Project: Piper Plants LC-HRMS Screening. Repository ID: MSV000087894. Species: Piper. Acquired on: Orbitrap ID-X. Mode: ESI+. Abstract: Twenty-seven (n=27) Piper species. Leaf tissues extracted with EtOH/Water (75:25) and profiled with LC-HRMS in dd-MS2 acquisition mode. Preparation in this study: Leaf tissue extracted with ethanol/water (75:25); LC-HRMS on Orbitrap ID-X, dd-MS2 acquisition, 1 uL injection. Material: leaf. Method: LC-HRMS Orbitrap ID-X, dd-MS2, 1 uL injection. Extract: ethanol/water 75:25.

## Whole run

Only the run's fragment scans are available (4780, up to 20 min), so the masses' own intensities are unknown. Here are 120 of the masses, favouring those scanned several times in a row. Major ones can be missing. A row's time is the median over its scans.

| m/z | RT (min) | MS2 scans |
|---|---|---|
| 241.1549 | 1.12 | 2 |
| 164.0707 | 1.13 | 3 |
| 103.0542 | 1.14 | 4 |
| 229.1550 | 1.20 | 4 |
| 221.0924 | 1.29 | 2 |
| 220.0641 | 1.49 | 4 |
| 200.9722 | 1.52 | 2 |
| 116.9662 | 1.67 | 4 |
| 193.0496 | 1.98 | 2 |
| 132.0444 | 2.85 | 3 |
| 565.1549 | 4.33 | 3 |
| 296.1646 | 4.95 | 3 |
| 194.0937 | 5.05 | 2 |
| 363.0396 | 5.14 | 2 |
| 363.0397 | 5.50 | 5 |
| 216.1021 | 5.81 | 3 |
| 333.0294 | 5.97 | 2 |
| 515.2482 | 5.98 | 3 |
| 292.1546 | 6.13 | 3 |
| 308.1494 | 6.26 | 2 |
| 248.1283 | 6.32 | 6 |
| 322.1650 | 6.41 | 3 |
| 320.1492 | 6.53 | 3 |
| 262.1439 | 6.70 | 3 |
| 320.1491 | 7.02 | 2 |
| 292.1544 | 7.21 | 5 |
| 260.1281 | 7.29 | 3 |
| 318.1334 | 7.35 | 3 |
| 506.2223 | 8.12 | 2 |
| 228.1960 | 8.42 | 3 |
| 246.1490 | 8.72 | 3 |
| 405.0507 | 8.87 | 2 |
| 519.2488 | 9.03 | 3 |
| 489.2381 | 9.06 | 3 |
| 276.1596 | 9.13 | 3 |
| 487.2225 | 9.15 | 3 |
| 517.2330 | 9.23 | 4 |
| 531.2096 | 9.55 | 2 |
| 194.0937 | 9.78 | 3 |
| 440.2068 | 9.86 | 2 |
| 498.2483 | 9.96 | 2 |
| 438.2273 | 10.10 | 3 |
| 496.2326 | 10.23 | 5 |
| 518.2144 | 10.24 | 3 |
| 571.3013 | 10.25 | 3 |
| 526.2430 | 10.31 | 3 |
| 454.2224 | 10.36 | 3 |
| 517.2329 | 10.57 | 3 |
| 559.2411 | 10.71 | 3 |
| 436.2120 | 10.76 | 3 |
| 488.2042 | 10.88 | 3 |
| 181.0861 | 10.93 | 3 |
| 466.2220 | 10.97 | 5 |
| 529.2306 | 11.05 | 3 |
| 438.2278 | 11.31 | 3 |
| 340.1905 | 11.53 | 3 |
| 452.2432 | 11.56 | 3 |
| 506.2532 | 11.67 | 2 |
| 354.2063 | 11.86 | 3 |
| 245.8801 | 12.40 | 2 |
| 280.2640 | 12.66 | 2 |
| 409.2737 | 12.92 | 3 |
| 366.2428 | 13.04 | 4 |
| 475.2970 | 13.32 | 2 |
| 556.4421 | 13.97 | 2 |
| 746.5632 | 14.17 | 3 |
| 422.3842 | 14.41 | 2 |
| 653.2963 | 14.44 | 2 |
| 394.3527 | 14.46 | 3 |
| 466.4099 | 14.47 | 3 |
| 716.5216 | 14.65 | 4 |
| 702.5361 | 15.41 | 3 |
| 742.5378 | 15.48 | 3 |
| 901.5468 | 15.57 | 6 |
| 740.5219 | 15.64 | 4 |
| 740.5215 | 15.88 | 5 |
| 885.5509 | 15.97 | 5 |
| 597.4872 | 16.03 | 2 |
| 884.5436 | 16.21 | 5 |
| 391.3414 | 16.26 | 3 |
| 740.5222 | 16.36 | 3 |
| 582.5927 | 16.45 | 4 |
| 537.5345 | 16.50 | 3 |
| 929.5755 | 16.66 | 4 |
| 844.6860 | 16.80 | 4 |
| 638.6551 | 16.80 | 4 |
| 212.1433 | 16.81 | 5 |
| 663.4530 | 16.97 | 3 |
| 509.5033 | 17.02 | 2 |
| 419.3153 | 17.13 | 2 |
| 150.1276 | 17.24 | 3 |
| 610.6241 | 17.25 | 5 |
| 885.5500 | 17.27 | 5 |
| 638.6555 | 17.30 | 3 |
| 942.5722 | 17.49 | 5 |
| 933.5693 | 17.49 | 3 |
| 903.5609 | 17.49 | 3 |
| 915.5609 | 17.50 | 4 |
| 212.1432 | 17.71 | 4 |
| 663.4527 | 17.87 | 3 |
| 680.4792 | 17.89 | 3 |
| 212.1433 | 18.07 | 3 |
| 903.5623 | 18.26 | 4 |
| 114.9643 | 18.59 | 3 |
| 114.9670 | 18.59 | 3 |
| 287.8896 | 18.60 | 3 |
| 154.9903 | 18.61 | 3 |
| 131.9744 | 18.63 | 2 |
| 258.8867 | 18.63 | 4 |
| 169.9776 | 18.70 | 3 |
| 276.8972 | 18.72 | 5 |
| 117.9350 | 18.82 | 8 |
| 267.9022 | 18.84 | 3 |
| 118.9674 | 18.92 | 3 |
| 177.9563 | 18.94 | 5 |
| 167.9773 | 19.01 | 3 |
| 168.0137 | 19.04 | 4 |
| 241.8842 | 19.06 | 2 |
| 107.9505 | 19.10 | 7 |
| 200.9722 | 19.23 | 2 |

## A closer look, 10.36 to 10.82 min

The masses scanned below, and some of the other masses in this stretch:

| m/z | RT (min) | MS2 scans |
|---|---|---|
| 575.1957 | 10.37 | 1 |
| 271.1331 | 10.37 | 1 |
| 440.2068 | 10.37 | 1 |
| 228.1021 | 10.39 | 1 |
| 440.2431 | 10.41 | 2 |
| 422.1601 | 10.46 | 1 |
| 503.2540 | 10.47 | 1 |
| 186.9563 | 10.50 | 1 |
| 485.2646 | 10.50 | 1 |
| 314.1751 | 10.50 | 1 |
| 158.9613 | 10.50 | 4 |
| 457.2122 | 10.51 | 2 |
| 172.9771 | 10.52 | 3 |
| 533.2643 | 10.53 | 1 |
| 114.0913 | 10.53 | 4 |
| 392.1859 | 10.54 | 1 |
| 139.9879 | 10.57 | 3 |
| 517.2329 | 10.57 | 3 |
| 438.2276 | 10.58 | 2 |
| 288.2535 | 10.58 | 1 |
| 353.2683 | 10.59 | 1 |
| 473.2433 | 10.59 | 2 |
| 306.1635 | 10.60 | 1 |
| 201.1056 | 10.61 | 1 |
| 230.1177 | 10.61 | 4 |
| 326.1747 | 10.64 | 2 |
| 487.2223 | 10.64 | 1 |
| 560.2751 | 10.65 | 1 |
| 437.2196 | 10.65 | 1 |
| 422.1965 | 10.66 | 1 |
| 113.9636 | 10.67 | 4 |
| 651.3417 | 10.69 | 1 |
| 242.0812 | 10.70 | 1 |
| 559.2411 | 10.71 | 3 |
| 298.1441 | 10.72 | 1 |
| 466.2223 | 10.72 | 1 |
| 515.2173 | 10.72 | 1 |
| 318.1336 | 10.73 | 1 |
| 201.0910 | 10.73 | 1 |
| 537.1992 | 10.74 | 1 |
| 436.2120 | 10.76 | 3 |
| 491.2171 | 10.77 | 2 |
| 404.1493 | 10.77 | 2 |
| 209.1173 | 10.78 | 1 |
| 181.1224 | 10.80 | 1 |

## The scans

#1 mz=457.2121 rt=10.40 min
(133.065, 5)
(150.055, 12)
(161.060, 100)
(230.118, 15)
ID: Ion formula C28H29N2O4+; adduct and structure open. (p = 0.95).
Peaks: m/z 133.065 C9H9O+; m/z 150.055 C8H8NO2+; m/z 161.060 C10H9O2+; m/z 230.118 C14H16NO2+

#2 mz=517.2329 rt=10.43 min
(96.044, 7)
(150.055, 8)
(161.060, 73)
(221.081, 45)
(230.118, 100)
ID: Ranked ion formulas (unconfirmed): C30H33N2O6+ 0.50. Small ions: 96.044 C5H6NO+.

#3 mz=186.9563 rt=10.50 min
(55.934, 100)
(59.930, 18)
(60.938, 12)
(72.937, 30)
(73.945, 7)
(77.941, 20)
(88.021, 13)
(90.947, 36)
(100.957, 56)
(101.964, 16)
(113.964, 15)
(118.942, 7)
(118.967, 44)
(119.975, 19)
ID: Likely inorganic or metal-containing ion. (p = 0.80)

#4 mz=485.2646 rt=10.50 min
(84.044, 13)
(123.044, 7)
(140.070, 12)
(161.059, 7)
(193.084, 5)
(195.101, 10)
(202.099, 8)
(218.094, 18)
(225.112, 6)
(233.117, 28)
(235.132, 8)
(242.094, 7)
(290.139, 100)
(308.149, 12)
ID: Best ion formula, uncertain: C27H37N2O6+. (p = 0.65).
Peaks: m/z 84.044 C4H6NO+; m/z 123.044 C7H7O2+; m/z 140.070 C7H10NO2+; m/z 161.059 C10H9O2+; m/z 195.101 C11H15O3+; m/z 218.094 C13H14O3+•; m/z 225.112 C12H17O4+; m/z 233.117 C14H17O3+; m/z 235.132 C14H19O3+; m/z 290.139 C16H20NO4+ loss of C11H17NO2; m/z 308.149 C16H22NO5+ loss of C11H15NO

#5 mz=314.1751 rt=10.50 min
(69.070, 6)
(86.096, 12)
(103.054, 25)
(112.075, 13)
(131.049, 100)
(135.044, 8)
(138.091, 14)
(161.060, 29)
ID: Ion formula C19H24NO3+; adduct and structure open. (p = 1.00).
Peaks: m/z 69.070 C5H9+; m/z 86.096 C5H12N+; m/z 103.054 C8H7+; m/z 112.075 C6H10NO+; m/z 131.049 C9H7O+ loss of C10H17NO2; m/z 135.044 C8H7O2+ loss of C11H17NO; m/z 138.091 C8H12NO+ loss of C11H12O2; m/z 161.060 C10H9O2+ loss of C9H15NO

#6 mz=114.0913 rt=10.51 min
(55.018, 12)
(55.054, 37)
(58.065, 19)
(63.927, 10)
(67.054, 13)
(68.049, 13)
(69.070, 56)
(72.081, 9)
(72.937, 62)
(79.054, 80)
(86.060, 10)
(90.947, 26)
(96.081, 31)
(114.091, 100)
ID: Ion C6H12NO+, likely [M+H]+ of C6H11NO; structure open. (p = 0.79).
Possible structures (probability): 0.12 Caprolactam, OC1=NCCCCC1 as [M+H]+; 0.04 Aminocaproic acid, NCCCCCC(=O)O as [M+H-H2O]+; 0.04 Leucine, CC(C)CC(N)C(=O)O as [M+H-H2O]+; 0.03 3-iminohexan-2-one, CCCC(=N)C(C)=O as [M+H]+; 0.77 something else
Peaks: m/z 55.018 C3H3O+ loss of C3H9N; m/z 55.054 C4H7+ loss of C2H5NO; m/z 58.065 C3H8N+ loss of C3H4O; m/z 67.054 C5H7+ loss of CH5NO; m/z 68.049 C4H6N+ loss of C2H6O; m/z 69.070 C5H9+ loss of CH3NO; m/z 72.081 C4H10N+ loss of C2H2O; m/z 79.054 C6H7+ loss of H2O + NH3; m/z 86.060 C4H8NO+ loss of C2H4; m/z 96.081 C6H10N+ loss of H2O; m/z 114.091 precursor

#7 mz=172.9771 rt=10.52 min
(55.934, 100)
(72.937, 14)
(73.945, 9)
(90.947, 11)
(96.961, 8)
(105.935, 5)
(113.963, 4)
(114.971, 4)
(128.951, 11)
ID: Likely inorganic or metal-containing ion. (p = 0.80)

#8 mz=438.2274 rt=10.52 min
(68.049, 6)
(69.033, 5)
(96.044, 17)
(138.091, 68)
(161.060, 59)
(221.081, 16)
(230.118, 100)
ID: Ion formula C26H32NO5+; adduct and structure open. (p = 0.96).
Peaks: m/z 68.049 C4H6N+; m/z 69.033 C4H5O+; m/z 96.044 C5H6NO+; m/z 138.091 C8H12NO+; m/z 161.060 C10H9O2+; m/z 221.081 C12H13O4+; m/z 230.118 C14H16NO2+

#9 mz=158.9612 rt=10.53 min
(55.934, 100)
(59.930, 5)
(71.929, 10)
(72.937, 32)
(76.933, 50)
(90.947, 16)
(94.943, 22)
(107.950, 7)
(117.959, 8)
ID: Likely inorganic or metal-containing ion. (p = 0.80)

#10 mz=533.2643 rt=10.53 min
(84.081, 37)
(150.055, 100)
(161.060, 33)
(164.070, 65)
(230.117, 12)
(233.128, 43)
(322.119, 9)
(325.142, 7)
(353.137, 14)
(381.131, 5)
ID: Ranked ion formulas (unconfirmed): C31H37N2O6+ 0.60. Under C31H37N2O6+: assigned ions: 353.137 C21H21O5+, 325.142 C20H21O4+, 233.128 C13H17N2O2+, 230.117 C14H16NO2+, 164.070 C9H10NO2+, 161.060 C10H9O2+, 150.055 C8H8NO2+, 84.081 C5H10N+.

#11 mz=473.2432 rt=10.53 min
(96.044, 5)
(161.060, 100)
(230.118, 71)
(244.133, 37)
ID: Ranked ion formulas (unconfirmed): C29H33N2O4+ 0.66. Top candidate: [M+H]+ of C29H32N2O4. Under C29H33N2O4+: assigned product ions: 244.133 C15H18NO2+, 230.118 C14H16NO2+, 161.060 C10H9O2+, 96.044 C5H6NO+.

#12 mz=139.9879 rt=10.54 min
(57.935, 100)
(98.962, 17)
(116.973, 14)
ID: Likely inorganic or metal-containing ion. (p = 0.80)

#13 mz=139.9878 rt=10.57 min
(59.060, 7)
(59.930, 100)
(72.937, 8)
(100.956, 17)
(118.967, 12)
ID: Likely inorganic or metal-containing ion. (p = 0.80)

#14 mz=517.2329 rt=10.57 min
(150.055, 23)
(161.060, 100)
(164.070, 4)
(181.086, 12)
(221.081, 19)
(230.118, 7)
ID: Ranked ion formulas (unconfirmed): C30H33N2O6+ 0.49; C22H37N4O8S+ 0.09.

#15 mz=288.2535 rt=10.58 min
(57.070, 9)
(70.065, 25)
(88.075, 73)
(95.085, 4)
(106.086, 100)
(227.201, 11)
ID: Lauryl diethanolamide, C16H33NO3, [M+H]+, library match (level 2). SMILES CCCCCCCCCCCC(=O)N(CCO)CCO Chain isomers are possible.
Peaks: m/z 57.070 C4H9+; m/z 70.065 C4H8N+; m/z 88.075 C4H10NO+; m/z 95.085 C7H11+; m/z 106.086 C4H12NO2+ loss of C12H22O; m/z 227.201 C14H27O2+ loss of C2H7NO

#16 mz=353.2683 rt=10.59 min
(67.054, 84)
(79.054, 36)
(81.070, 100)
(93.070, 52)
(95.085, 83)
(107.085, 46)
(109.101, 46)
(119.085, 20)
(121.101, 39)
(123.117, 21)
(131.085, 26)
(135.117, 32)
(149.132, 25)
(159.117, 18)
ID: Lipid MG 18:3 (C21H36O4, [M+H]+); chains and positions are not fixed. (p = 0.93).
Peaks: m/z 67.054 C5H7+; m/z 79.054 C6H7+; m/z 81.070 C6H9+; m/z 93.070 C7H9+; m/z 95.085 C7H11+; m/z 107.085 C8H11+; m/z 109.101 C8H13+; m/z 119.085 C9H11+; m/z 121.101 C9H13+; m/z 123.117 C9H15+; m/z 131.085 C10H11+; m/z 135.117 C10H15+; m/z 149.132 C11H17+; m/z 159.117 C12H15+

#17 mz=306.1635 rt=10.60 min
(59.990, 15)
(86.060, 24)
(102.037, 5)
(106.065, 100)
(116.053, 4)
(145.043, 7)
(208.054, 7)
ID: C16H23N3OS, [M+H]+: buprofezin or an isomer (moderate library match). CC(C)N1C(=O)N(c2ccccc2)CSC1=NC(C)(C)C.
Peaks: m/z 86.060 C4H8NO+; m/z 106.065 C7H8N+; m/z 116.053 C5H10NS+ loss of C11H14N2O; m/z 145.043 C5H9N2OS+ loss of C11H15N; m/z 208.054 C9H10N3OS+ loss of C7H14

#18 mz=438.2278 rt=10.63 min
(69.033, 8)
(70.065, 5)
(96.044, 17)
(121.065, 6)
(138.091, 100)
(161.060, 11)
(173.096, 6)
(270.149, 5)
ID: Best ion formula, uncertain: C26H32NO5+. (p = 0.69).
Peaks: m/z 69.033 C4H5O+; m/z 70.065 C4H8N+; m/z 96.044 C5H6NO+; m/z 121.065 C8H9O+; m/z 138.091 C8H12NO+; m/z 161.060 C10H9O2+; m/z 173.096 C12H13O+; m/z 270.149 C17H20NO2+ loss of C9H12O3

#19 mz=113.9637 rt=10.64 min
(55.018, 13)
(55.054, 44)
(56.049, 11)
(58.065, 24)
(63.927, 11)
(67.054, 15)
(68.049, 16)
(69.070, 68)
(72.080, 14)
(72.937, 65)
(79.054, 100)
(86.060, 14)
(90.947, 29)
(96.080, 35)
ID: No annotation.

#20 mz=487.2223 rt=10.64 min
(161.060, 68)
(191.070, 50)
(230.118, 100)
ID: Ranked ion formulas (unconfirmed): C29H31N2O5+ 0.60. Top candidate: [M+H]+ of C29H30N2O5. Under C29H31N2O5+: peaks explained: 230.118 C14H16NO2+, 191.070 C11H11O3+, 161.060 C10H9O2+.

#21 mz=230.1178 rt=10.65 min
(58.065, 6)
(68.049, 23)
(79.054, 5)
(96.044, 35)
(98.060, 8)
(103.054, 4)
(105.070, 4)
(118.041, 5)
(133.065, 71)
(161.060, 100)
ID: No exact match. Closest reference: Piperlotine A, COc1ccc(C=CC(=O)N2CCCC2)cc1 ([M+H]+ 232.1332), shifted by -2.0157 (-H2). So [M+H]+ of C14H15NO2. Reads as two fewer hydrogens (one more ring or double bond). The scaffold is a hypothesis.
Peaks: m/z 68.049 C4H6N+ loss of C10H10O2; m/z 79.054 C6H7+ loss of C8H9NO2; m/z 96.044 C5H6NO+ loss of C9H10O; m/z 98.060 C5H8NO+ loss of C9H8O; m/z 103.054 C8H7+ loss of C6H9NO2; m/z 105.070 C8H9+ loss of C6H7NO2; m/z 133.065 C9H9O+ loss of C5H7NO; m/z 161.060 C10H9O2+ loss of C4H7N

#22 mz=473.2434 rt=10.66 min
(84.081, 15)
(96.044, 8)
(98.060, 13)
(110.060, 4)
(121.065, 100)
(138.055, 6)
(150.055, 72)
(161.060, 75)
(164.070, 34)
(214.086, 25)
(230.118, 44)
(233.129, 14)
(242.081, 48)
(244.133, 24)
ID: Ranked ion formulas (unconfirmed): C29H33N2O4+ 0.68. Top candidate: [M+H]+ of C29H32N2O4. Under C29H33N2O4+: peaks explained: 244.133 C15H18NO2+, 242.081 C14H12NO3+, 230.118 C14H16NO2+, 214.086 C13H12NO2+, 164.070 C9H10NO2+, 161.060 C10H9O2+, 150.055 C8H8NO2+, 138.055 C7H8NO2+, 121.065 C8H9O+, 110.060 C6H8NO+, 98.060 C5H8NO+, 96.044 C5H6NO+, 84.081 C5H10N+.

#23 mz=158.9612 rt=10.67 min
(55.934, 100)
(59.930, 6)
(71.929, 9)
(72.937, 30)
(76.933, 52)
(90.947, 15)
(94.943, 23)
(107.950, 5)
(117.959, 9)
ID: Likely inorganic or metal-containing ion. (p = 0.80)

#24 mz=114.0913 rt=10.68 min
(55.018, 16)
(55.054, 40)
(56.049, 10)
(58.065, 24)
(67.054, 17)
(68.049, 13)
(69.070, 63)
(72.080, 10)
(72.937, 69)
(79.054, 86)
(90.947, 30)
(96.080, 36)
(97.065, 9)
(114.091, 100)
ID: Ion C6H12NO+, likely [M+H]+ of C6H11NO; structure open. (p = 0.79).
Possible structures (probability): 0.12 Caprolactam, OC1=NCCCCC1 as [M+H]+; 0.04 Aminocaproic acid, NCCCCCC(=O)O as [M+H-H2O]+; 0.04 Leucine, CC(C)CC(N)C(=O)O as [M+H-H2O]+; 0.03 3-iminohexan-2-one, CCCC(=N)C(C)=O as [M+H]+; 0.77 something else
Peaks: m/z 55.018 C3H3O+ loss of C3H9N; m/z 55.054 C4H7+ loss of C2H5NO; m/z 56.049 C3H6N+ loss of C3H6O; m/z 58.065 C3H8N+ loss of C3H4O; m/z 67.054 C5H7+ loss of CH5NO; m/z 68.049 C4H6N+ loss of C2H6O; m/z 69.070 C5H9+ loss of CH3NO; m/z 72.080 C4H10N+ loss of C2H2O; m/z 79.054 C6H7+ loss of H2O + NH3; m/z 96.080 C6H10N+ loss of H2O; m/z 97.065 C6H9O+ loss of NH3; m/z 114.091 precursor

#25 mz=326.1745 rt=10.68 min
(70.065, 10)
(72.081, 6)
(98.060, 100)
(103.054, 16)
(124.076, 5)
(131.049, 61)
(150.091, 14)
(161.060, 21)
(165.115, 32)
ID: Ion formula C20H24NO3+; adduct and structure open. (p = 1.00). Class: Benzodioxoles.
Peaks: m/z 70.065 C4H8N+; m/z 72.081 C4H10N+; m/z 98.060 C5H8NO+; m/z 103.054 C8H7+; m/z 124.076 C7H10NO+; m/z 131.049 C9H7O+ loss of C11H17NO2; m/z 150.091 C9H12NO+ loss of C11H12O2; m/z 161.060 C10H9O2+ loss of C10H15NO; m/z 165.115 C10H15NO+•

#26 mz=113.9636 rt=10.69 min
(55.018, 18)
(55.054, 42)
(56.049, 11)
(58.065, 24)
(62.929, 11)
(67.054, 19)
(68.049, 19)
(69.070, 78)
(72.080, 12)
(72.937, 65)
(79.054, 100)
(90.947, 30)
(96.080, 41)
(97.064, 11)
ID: No confident match or formula.

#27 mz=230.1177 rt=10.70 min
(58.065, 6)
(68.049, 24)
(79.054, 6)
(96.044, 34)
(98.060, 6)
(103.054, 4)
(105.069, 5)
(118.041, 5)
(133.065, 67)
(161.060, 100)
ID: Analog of Piperlotine A (COc1ccc(C=CC(=O)N2CCCC2)cc1); mass difference -2.0157, -H2. That gives C14H15NO2 ([M+H]+). Reads as two fewer hydrogens (one more ring or double bond). Treat the relationship as a lead only.
Peaks: m/z 68.049 C4H6N+ loss of C10H10O2; m/z 79.054 C6H7+ loss of C8H9NO2; m/z 96.044 C5H6NO+ loss of C9H10O; m/z 98.060 C5H8NO+ loss of C9H8O; m/z 103.054 C8H7+ loss of C6H9NO2; m/z 105.069 C8H9+ loss of C6H7NO2; m/z 133.065 C9H9O+ loss of C5H7NO; m/z 161.060 C10H9O2+ loss of C4H7N

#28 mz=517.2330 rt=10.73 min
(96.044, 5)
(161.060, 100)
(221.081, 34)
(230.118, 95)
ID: Ranked ion formulas (unconfirmed): C30H33N2O6+ 0.64; C22H37N4O8S+ 0.09. Under C30H33N2O6+: assigned ions: 230.118 C14H16NO2+, 221.081 C12H13O4+, 161.060 C10H9O2+, 96.044 C5H6NO+.

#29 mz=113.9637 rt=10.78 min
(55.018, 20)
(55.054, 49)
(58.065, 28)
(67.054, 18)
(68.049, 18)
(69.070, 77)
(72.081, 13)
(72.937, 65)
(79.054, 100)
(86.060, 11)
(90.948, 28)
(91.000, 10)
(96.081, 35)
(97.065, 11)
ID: No confident match or formula.

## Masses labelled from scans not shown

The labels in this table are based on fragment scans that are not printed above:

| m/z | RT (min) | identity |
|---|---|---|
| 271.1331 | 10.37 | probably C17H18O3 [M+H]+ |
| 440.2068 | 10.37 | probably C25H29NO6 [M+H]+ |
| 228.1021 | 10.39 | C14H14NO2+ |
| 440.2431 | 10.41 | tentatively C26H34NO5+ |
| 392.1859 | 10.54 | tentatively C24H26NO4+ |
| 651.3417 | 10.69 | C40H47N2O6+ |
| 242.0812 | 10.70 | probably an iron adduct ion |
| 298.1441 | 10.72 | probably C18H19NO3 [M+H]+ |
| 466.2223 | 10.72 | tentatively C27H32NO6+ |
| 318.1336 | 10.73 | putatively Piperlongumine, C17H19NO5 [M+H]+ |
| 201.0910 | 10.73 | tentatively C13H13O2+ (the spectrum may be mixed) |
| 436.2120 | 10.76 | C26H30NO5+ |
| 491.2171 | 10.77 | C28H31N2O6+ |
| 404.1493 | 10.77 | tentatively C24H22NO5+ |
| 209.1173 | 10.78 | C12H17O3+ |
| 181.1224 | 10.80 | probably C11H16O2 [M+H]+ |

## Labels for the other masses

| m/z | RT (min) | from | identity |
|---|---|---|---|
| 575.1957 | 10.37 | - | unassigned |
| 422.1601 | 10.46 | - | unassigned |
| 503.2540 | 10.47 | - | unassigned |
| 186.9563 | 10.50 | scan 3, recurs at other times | probably an inorganic or metal-containing ion (perhaps background, or a peak's tail) |
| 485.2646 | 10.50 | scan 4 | tentatively C27H37N2O6+ |
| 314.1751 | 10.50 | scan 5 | C19H24NO3+ |
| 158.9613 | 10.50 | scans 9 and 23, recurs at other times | probably an inorganic or metal-containing ion (perhaps background, or a peak's tail) |
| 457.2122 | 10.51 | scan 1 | C28H29N2O4+ |
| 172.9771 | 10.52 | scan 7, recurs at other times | probably an inorganic or metal-containing ion (perhaps background, or a peak's tail) |
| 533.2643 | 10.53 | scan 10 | unassigned |
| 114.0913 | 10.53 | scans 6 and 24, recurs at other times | probably C6H11NO [M+H]+ (perhaps background, or a peak's tail) |
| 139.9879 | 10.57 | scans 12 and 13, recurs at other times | probably an inorganic or metal-containing ion (perhaps background, or a peak's tail) |
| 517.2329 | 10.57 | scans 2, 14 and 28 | unassigned |
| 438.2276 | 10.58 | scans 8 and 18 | C26H32NO5+ |
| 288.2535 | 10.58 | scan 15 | putatively Lauryl diethanolamide or an isomer, C16H33NO3 [M+H]+, usually a lab contaminant |
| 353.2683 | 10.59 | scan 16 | MG 18:3, C21H36O4 [M+H]+ |
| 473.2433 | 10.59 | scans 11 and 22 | unassigned |
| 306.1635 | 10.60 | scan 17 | tentatively buprofezin or an isomer, C16H23N3OS [M+H]+ |
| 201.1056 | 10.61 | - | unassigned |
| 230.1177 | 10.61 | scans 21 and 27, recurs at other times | probably C14H15NO2 [M+H]+ (perhaps background, or a peak's tail) |
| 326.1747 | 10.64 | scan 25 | C20H24NO3+ |
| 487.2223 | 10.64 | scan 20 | unassigned |
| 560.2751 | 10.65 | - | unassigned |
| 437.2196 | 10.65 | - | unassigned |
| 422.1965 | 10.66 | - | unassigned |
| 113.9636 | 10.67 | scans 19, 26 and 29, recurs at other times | unassigned (perhaps background, or a peak's tail) |
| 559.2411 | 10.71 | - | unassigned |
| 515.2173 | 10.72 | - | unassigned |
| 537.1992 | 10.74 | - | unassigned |